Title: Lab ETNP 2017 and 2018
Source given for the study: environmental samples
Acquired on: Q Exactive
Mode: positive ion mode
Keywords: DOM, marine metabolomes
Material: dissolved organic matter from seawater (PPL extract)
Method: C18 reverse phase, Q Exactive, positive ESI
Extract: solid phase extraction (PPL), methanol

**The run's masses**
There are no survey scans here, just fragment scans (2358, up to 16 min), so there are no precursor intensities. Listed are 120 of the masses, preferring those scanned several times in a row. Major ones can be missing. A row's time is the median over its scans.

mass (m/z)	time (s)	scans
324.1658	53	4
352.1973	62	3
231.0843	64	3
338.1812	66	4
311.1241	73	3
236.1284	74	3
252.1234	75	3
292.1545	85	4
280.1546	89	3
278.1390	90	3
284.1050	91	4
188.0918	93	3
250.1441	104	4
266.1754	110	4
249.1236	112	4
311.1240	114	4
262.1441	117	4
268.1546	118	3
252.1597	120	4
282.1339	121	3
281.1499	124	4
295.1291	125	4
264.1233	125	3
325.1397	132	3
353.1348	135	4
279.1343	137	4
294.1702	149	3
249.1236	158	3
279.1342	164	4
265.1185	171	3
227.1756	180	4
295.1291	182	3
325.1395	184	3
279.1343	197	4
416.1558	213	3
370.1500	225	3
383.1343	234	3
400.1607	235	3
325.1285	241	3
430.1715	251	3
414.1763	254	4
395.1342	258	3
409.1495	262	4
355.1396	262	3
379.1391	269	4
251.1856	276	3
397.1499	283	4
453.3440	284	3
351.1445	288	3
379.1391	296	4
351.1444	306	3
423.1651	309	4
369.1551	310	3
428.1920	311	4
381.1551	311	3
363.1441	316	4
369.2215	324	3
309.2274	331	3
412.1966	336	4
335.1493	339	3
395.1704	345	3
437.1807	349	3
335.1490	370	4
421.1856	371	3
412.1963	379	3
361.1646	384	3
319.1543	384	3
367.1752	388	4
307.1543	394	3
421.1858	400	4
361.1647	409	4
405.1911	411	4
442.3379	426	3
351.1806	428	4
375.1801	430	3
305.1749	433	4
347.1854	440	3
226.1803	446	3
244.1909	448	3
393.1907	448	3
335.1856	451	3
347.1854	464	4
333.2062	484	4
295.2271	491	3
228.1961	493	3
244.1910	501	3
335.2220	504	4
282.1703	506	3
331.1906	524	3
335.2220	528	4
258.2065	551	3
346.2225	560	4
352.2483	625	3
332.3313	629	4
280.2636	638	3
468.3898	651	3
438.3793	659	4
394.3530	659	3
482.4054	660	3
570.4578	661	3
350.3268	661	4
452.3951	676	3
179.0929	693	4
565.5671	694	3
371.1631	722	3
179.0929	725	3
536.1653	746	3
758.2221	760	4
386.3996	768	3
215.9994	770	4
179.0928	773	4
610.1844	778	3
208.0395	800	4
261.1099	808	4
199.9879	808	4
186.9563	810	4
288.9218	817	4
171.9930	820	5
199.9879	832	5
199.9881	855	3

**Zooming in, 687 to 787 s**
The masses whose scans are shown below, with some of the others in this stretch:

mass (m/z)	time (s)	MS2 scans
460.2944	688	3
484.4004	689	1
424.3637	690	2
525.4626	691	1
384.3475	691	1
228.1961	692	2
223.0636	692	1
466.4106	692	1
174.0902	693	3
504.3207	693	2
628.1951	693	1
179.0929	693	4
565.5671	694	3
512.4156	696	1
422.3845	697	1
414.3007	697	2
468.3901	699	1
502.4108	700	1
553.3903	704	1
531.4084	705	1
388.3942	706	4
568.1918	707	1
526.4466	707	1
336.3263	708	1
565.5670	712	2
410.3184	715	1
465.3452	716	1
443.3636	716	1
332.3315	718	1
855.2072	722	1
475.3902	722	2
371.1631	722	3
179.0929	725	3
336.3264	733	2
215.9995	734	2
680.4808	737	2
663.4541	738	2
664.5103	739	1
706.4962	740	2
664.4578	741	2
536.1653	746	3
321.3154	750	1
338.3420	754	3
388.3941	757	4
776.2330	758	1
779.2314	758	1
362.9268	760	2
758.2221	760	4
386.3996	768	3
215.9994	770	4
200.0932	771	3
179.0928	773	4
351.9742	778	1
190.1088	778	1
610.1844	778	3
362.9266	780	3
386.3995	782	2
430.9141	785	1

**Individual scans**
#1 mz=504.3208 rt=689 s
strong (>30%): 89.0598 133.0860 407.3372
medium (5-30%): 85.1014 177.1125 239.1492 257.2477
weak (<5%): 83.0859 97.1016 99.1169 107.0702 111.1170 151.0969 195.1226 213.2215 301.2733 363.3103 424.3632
[M+NH4]+ of C22H46O9S; probably C12-alkyl-5-ethoxy-sulfate, CCCCCCCCCCCCOCCOCCOCCOCCOCCOS(=O)(=O)O or a near isomer. Estimated probability 0.74.
Annotated peaks: 85.1014 = C6H13+ | 89.0598 = C4H9O2+ | 133.0860 = C6H13O3+ | 151.0969 = C6H15O4+ | 177.1125 = C8H17O4+ | 239.1492 = C10H23O6+ | 257.2477 = C16H33O2+ | 407.3372 = C22H47O6+

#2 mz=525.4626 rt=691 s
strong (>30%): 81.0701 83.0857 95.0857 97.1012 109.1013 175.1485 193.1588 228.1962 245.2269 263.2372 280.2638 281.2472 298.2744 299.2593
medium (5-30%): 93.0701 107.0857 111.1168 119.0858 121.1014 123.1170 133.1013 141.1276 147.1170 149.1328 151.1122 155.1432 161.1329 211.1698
Possibly a dimer of the ion at 263.2372. Ranked ion formulas (unconfirmed): C31H61N2O4+ 0.86. Assuming C31H61N2O4+: assigned ions: 299.2593 C18H35O3+, 298.2744 C18H36NO2+, 281.2472 C18H33O2+, 280.2638 C18H34NO+, 263.2372 C18H31O+, 245.2269 C18H29+, 228.1962 C13H26NO2+, 211.1698 C13H23O2+, 193.1588 C13H21O+, 175.1485 C13H19+, 161.1329 C12H17+, 155.1432 C10H19O+, 151.1122 C10H15O+, 149.1328 C11H17+, 147.1170 C11H15+, 141.1276 C9H17O+, 133.1013 C10H13+, 123.1170 C9H15+, 121.1014 C9H13+, 119.0858 C9H11+, 111.1168 C8H15+, 109.1013 C8H13+, 107.0857 C8H11+, 97.1012 C7H13+, 95.0857 C7H11+, 93.0701 C7H9+, 83.0857 C6H11+, 81.0701 C6H9+. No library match.

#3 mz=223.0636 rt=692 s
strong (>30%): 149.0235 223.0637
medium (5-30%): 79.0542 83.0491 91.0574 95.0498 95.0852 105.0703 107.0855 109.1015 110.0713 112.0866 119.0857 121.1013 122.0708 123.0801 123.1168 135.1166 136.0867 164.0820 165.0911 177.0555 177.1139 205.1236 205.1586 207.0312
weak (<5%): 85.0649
Small ions: 136.0867 C7H10N3+, 119.0857 C9H11+, 110.0713 C5H8N3+, 107.0855 C8H11+, 105.0703 C8H9+, 95.0852 C7H11+, 95.0498 C6H7O+, 85.0649 C5H9O+, 83.0491 C5H7O+, 79.0542 C6H7+. No confident formula. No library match.

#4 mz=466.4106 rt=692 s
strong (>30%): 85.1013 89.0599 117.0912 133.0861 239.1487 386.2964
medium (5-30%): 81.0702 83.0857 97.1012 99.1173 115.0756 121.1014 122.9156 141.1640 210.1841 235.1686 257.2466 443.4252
Likely formula C25H52O6 ([M+NH4]+, ion C25H56NO6+). Estimated probability 0.92. Class: Organooxygen compounds. This scan alone may not settle the call.
Annotated peaks: 81.0702 = C6H9+ | 83.0857 = C6H11+ | 85.1013 = C6H13+ | 97.1012 = C7H13+ | 99.1173 = C7H15+ | 115.0756 = C6H11O2+ | 117.0912 = C6H13O2+ | 121.1014 = C9H13+ | 141.1640 = C10H21+ | 235.1686 = C15H23O2+ | 239.1487 = C10H23O6+
Possible structures for C25H52O6 [M+NH4]+ (probability): CCCCCCCCCCCCCCCOCCOCCOCCOCCOCCO, p=0.48 | not listed, p=0.52

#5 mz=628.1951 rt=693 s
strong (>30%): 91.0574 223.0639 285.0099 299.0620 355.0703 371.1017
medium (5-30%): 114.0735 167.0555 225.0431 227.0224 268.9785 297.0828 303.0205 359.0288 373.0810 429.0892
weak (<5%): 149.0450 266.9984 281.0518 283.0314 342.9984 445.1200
Reads as siloxane background ion. Estimated probability 0.95.

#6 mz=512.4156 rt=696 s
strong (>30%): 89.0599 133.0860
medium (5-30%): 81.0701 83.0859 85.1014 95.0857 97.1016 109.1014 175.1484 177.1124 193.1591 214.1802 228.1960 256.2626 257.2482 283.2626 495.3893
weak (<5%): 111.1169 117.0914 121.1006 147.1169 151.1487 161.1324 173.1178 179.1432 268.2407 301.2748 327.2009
[M+NH4]+ of C26H54O8; a weak lead is Dodecylheptaglycol, CCCCCCCCCCCCOCCOCCOCCOCCOCCOCCOCCO or something close to it. Estimated probability 0.67.
Annotated peaks: 81.0701 = C6H9+ | 83.0859 = C6H11+ | 85.1014 = C6H13+ | 89.0599 = C4H9O2+ | 95.0857 = C7H11+ | 97.1016 = C7H13+ | 109.1014 = C8H13+ | 117.0914 = C6H13O2+ | 133.0860 = C6H13O3+ | 161.1324 = C12H17+ | 175.1484 = C13H19+ | 177.1124 = C8H17O4+ | 179.1432 = C12H19O+ | 193.1591 = C13H21O+ | 214.1802 = C12H24NO2+ | 228.1960 = C13H26NO2+ | 257.2482 = C16H33O2+ | 327.2009 = C14H31O8+ | 495.3893 = C26H55O8+

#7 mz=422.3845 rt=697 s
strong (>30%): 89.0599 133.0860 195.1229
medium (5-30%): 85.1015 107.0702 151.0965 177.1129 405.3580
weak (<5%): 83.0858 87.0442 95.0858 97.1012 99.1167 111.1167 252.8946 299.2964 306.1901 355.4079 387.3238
[M+NH4]+ of C23H48O5; a weak lead is 2-[2-[2-(2-pentadecoxyethoxy)ethoxy]ethoxy]ethanol, CCCCCCCCCCCCCCCOCCOCCOCCOCCO or something close to it. Estimated probability 0.52.
Annotated peaks: 85.1015 = C6H13+ | 107.0702 = C4H11O3+ | 151.0965 = C6H15O4+ | 195.1229 = C8H19O5+ | 405.3580 = C23H49O5+

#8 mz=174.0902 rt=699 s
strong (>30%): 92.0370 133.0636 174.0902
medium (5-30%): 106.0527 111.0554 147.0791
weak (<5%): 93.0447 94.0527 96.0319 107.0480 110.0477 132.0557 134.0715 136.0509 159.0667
Losses from the precursor: HCN to 147.0791. Small ions: 132.0557 C7H6N3+. No confident formula. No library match.

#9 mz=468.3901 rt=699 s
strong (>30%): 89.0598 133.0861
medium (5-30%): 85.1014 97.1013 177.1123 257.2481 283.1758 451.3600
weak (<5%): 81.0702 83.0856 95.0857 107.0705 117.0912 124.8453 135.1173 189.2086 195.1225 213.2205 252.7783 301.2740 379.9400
Likely formula C24H50O7 ([M+NH4]+, ion C24H54NO7+). Estimated probability 0.81. Class: Organooxygen compounds.
Annotated peaks: 81.0702 = C6H9+ | 83.0856 = C6H11+ | 85.1014 = C6H13+ | 95.0857 = C7H11+ | 97.1013 = C7H13+ | 107.0705 = C4H11O3+ | 117.0912 = C6H13O2+ | 213.2205 = C14H29O+ | 257.2481 = C16H33O2+ | 283.1758 = C12H27O7+
Possible structures for C24H50O7 [M+NH4]+ (probability): Hexaethylene glycol monododecyl ether, CCCCCCCCCCCCOCCOCCOCCOCCOCCOCCO, p=0.38 | CCCCCCCCCCC(C)OCCOCCOCCOCCOCCOCCO (in silico), p=0.05 | not listed, p=0.57

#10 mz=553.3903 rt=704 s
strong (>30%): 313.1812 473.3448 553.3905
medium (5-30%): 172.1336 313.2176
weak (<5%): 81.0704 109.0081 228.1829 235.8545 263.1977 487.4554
Likely formula C30H58O5S ([M+Na]+, ion C30H58NaO5S+). Another ion of the same compound would help confirm this. Estimated probability 0.93.
Annotated peaks: 263.1977 = C15H28NaO2+ | 313.1812 = C15H30NaO3S+ | 313.2176 = C16H34NaO2S+ | 553.3905 = C30H58NaO5S+ (precursor)

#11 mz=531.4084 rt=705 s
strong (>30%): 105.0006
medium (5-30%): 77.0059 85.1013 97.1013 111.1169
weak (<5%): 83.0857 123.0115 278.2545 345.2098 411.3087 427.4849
Comes out with scan 10, and together they fit one molecule, C30H58O5S, as [M+Na]+ there and [M+H]+ here. That would make the ion C30H59O5S+.
Annotated peaks: 77.0059 = C2H5OS+ | 85.1013 = C6H13+ | 97.1013 = C7H13+ | 105.0006 = C3H5O2S+ | 111.1169 = C8H15+ | 123.0115 = C3H7O3S+ | 345.2098 = C18H33O4S+
Possible structures for C30H58O5S [M+H]+ (probability): Didodecyl 3,3'-sulphinylbispropionate, CCCCCCCCCCCCOC(=O)CC[S+]([O-])CCC(=O)OCCCCCCCCCCCC, p=0.44 | CCCCCCCCCCCCOC(=O)CCSCCC(=O)OCCCCCCC(O)CCCCC, p=0.04 | CCCCCCCCCCCCOC(=O)CCSCC(O)C(=O)OCCCCCCCCCCCC, p=0.03 | CCCCCCCCCCCCOC(=O)CCSCCC(=O)OCCCCCCCCCCCCO (in silico), p=0.03 | not listed, p=0.46

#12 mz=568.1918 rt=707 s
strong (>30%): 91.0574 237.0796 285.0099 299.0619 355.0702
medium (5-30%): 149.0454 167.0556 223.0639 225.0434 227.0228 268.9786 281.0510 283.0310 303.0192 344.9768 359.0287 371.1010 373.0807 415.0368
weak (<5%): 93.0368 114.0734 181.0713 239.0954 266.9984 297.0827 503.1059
Reads as siloxane background ion. Estimated probability 0.95.

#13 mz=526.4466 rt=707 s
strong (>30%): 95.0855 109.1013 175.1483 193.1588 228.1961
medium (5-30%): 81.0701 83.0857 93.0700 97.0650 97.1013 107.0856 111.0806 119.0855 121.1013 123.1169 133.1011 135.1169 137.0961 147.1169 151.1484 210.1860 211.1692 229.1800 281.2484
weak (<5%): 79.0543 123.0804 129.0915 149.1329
Ion formula C31H60NO5+; adduct and structure open. Estimated probability 0.93. Class: Carboxylic acids and derivatives. This scan alone may not settle the call.
Annotated peaks: 81.0701 = C6H9+ | 83.0857 = C6H11+ | 93.0700 = C7H9+ | 95.0855 = C7H11+ | 97.0650 = C6H9O+ | 97.1013 = C7H13+ | 107.0856 = C8H11+ | 109.1013 = C8H13+ | 111.0806 = C7H11O+ | 119.0855 = C9H11+ | 121.1013 = C9H13+ | 123.1169 = C9H15+ | 133.1011 = C10H13+ | 135.1169 = C10H15+ | 137.0961 = C9H13O+ | 147.1169 = C11H15+ | 149.1329 = C11H17+ | 151.1484 = C11H19+ | 175.1483 = C13H19+ | 193.1588 = C13H21O+ | 210.1860 = C13H24NO+ | 211.1692 = C13H23O2+ | 228.1961 = C13H26NO2+ | 229.1800 = C13H25O3+ | 281.2484 = C18H33O2+

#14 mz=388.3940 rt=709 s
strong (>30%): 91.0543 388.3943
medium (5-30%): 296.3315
N-Benzyldimethylstearyl ammonium, CCCCCCCCCCCCCCCCCC[N+](C)(C)Cc1ccccc1 or a close isomer (C27H50N, [M]+). Estimated probability 0.96.
Annotated peaks: 91.0543 = C7H7+ | 296.3315 = C20H42N+ | 388.3943 = C27H50N+ (precursor)

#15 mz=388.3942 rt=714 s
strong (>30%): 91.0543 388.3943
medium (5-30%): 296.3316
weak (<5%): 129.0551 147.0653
[M]+ of C27H50N; probably N-Benzyldimethylstearyl ammonium, CCCCCCCCCCCCCCCCCC[N+](C)(C)Cc1ccccc1 or a near isomer. Estimated probability 0.86. Class: Benzene and substituted derivatives.
Annotated peaks: 91.0543 = C7H7+ | 296.3316 = C20H42N+ | 388.3943 = C27H50N+ (precursor)

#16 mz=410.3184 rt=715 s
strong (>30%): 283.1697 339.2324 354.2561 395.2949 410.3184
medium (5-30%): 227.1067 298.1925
Losses from the precursor: C4H8 to 354.2561. Ranked ion formulas (unconfirmed): C24H45NO2P+ 0.08. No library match.

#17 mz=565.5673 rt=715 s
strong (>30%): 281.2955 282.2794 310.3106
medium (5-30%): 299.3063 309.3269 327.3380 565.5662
[M+H]+ of C36H72N2O2; probably N-[2-(hexadecanoylamino)ethyl]octadecanamide, CCCCCCCCCCCCCCCCCC(=O)NCCNC(=O)CCCCCCCCCCCCCCC or a near isomer. Estimated probability 0.73.
Annotated peaks: 281.2955 = C18H37N2+ | 282.2794 = C18H36NO+ | 299.3063 = C18H39N2O+ | 309.3269 = C20H41N2+ | 310.3106 = C20H40NO+ | 327.3380 = C20H43N2O+ | 565.5662 = C36H73N2O2+ (precursor)

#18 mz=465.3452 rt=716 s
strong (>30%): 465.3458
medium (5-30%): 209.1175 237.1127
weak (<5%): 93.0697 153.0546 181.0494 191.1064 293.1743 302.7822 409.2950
Likely formula C28H46N2O2 ([M+Na]+, ion C28H46N2NaO2+). Another ion of the same compound would help confirm this. Estimated probability 0.91.
Annotated peaks: 93.0697 = C7H9+ | 191.1064 = C12H15O2+ | 209.1175 = C13H16NNa+• | 237.1127 = C14H16NNaO+• | 293.1743 = C18H24NNaO+• | 465.3458 = C28H46N2NaO2+ (precursor)

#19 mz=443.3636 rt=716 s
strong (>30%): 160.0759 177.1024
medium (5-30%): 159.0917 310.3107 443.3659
Appears at about the same time as scan 18, and together they fit one molecule, C28H46N2O2, as [M+Na]+ there and [M+H]+ here. That would make the ion C28H47N2O2+.
Annotated peaks: 159.0917 = C10H11N2+ | 160.0759 = C10H10NO+ | 177.1024 = C10H13N2O+ | 310.3107 = C20H40NO+ | 443.3659 = C28H47N2O2+ (precursor)

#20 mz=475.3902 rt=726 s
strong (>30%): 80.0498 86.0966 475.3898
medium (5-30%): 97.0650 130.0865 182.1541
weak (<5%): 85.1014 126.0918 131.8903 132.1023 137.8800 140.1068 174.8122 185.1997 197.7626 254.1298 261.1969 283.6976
Likely formula C29H51N2O3 ([M]+, ion C29H51N2O3+). Estimated probability 0.84.
Annotated peaks: 80.0498 = C5H6N+ | 85.1014 = C6H13+ | 86.0966 = C5H12N+ | 97.0650 = C6H9O+ | 126.0918 = C7H12NO+ | 130.0865 = C6H12NO2+ | 132.1023 = C6H14NO2+ | 140.1068 = C8H14NO+ | 182.1541 = C11H20NO+ | 261.1969 = C16H25N2O+ | 475.3898 = C29H51N2O3+ (precursor)

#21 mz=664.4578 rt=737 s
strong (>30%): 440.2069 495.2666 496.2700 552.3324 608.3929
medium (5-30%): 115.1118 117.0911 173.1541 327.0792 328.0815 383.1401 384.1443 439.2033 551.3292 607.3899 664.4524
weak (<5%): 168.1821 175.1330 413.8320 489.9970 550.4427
Best ion formula, uncertain: C42H64O4P+. The selected precursor is its M+1 isotope peak.

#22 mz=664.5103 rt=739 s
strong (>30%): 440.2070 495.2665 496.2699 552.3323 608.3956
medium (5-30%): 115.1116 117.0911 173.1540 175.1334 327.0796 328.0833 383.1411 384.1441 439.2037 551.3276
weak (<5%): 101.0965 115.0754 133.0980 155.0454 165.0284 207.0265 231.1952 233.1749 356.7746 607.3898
Small ions: 173.1540 C10H21O2+, 117.0911 C6H13O2+, 115.1116 C7H15O+. No confident formula. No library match.

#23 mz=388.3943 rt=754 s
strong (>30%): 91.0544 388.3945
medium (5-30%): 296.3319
Ion formula C27H50N+; adduct and structure open. Estimated probability 1.00.
Annotated peaks: 91.0544 = C7H7+ | 296.3319 = C20H42N+ | 388.3945 = C27H50N+ (precursor)

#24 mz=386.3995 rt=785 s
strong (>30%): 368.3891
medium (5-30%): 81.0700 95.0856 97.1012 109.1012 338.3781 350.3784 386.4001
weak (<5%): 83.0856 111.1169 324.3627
Likely formula C24H51NO2 ([M+H]+, ion C24H52NO2+). Estimated probability 0.99.
Annotated peaks: 81.0700 = C6H9+ | 83.0856 = C6H11+ | 95.0856 = C7H11+ | 97.1012 = C7H13+ | 109.1012 = C8H13+ | 338.3781 = C23H48N+ | 350.3784 = C24H48N+ | 368.3891 = C24H50NO+ | 386.4001 = C24H52NO2+ (precursor)

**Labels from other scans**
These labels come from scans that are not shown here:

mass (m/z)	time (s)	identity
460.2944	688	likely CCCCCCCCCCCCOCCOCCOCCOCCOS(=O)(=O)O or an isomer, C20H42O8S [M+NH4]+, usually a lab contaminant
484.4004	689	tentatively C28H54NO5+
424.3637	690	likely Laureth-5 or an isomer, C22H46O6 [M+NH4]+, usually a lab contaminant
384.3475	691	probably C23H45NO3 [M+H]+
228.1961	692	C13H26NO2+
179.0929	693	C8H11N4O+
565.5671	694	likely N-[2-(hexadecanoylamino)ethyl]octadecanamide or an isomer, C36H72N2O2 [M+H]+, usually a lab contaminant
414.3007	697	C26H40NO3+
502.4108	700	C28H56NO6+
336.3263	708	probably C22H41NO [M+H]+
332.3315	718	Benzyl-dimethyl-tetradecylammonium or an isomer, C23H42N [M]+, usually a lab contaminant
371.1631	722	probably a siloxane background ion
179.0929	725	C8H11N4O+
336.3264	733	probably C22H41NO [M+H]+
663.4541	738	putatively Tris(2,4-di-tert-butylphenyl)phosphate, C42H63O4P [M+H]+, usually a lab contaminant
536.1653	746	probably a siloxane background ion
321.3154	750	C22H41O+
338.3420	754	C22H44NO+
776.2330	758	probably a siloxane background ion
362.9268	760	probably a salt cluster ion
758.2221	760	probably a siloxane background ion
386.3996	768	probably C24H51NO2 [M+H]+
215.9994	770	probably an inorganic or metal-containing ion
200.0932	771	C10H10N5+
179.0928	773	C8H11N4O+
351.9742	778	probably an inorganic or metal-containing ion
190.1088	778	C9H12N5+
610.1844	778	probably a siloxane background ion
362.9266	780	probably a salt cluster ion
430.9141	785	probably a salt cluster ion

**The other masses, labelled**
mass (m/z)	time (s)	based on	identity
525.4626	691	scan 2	no label
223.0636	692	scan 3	no label
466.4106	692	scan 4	probably C25H52O6 [M+NH4]+
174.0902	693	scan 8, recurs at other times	no label (perhaps background, or a peak's tail)
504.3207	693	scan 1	likely C12-alkyl-5-ethoxy-sulfate or an isomer, C22H46O9S [M+NH4]+, usually a lab contaminant
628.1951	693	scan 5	probably a siloxane background ion
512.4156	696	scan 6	tentatively Dodecylheptaglycol or an isomer, C26H54O8 [M+NH4]+, usually a lab contaminant
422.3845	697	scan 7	tentatively 2-[2-[2-(2-pentadecoxyethoxy)ethoxy]ethoxy]ethanol or an isomer, C23H48O5 [M+NH4]+, usually a lab contaminant
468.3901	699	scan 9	probably C24H50O7 [M+NH4]+, in a PEG-type series, so probably a contaminant
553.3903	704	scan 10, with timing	probably [M+Na]+ of the molecule that gives 531.4084 (C30H58O5S)
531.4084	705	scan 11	probably C30H58O5S [M+H]+
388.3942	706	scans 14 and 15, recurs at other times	N-Benzyldimethylstearyl ammonium or an isomer, C27H50N [M]+, usually a lab contaminant (perhaps background, or a peak's tail)
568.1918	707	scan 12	probably a siloxane background ion
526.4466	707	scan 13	probably C31H60NO5+
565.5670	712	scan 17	likely N-[2-(hexadecanoylamino)ethyl]octadecanamide or an isomer, C36H72N2O2 [M+H]+, usually a lab contaminant
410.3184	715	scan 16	no label
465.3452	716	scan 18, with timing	probably [M+Na]+ of the molecule that gives 443.3636 (C28H46N2O2)
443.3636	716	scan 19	probably C28H46N2O2 [M+H]+
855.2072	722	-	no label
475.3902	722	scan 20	probably C29H51N2O3 [M]+
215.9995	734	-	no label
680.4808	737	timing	probably [M+NH4]+ of the molecule that gives 663.4541 (putatively Tris(2,4-di-tert-butylphenyl)phosphate), usually a lab contaminant
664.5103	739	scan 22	no label
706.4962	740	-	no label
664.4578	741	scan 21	perhaps an isotope peak of C42H64O4P+
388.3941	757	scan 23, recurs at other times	C27H50N+ (perhaps background, or a peak's tail)
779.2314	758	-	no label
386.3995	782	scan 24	probably C24H51NO2 [M+H]+

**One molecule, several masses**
- At 705 s, 2 masses probably come from one molecule, C30H58O5S: 531.4084 [M+H]+ and 553.3903 [M+Na]+.
- At 716 s, 2 masses probably come from one molecule, C28H46N2O2: 443.3636 [M+H]+ and 465.3452 [M+Na]+.
- At 738 s, 2 masses probably come from one molecule, putatively Tris(2,4-di-tert-butylphenyl)phosphate (C42H63O4P), usually a lab contaminant: 663.4541 [M+H]+ and 680.4808 [M+NH4]+.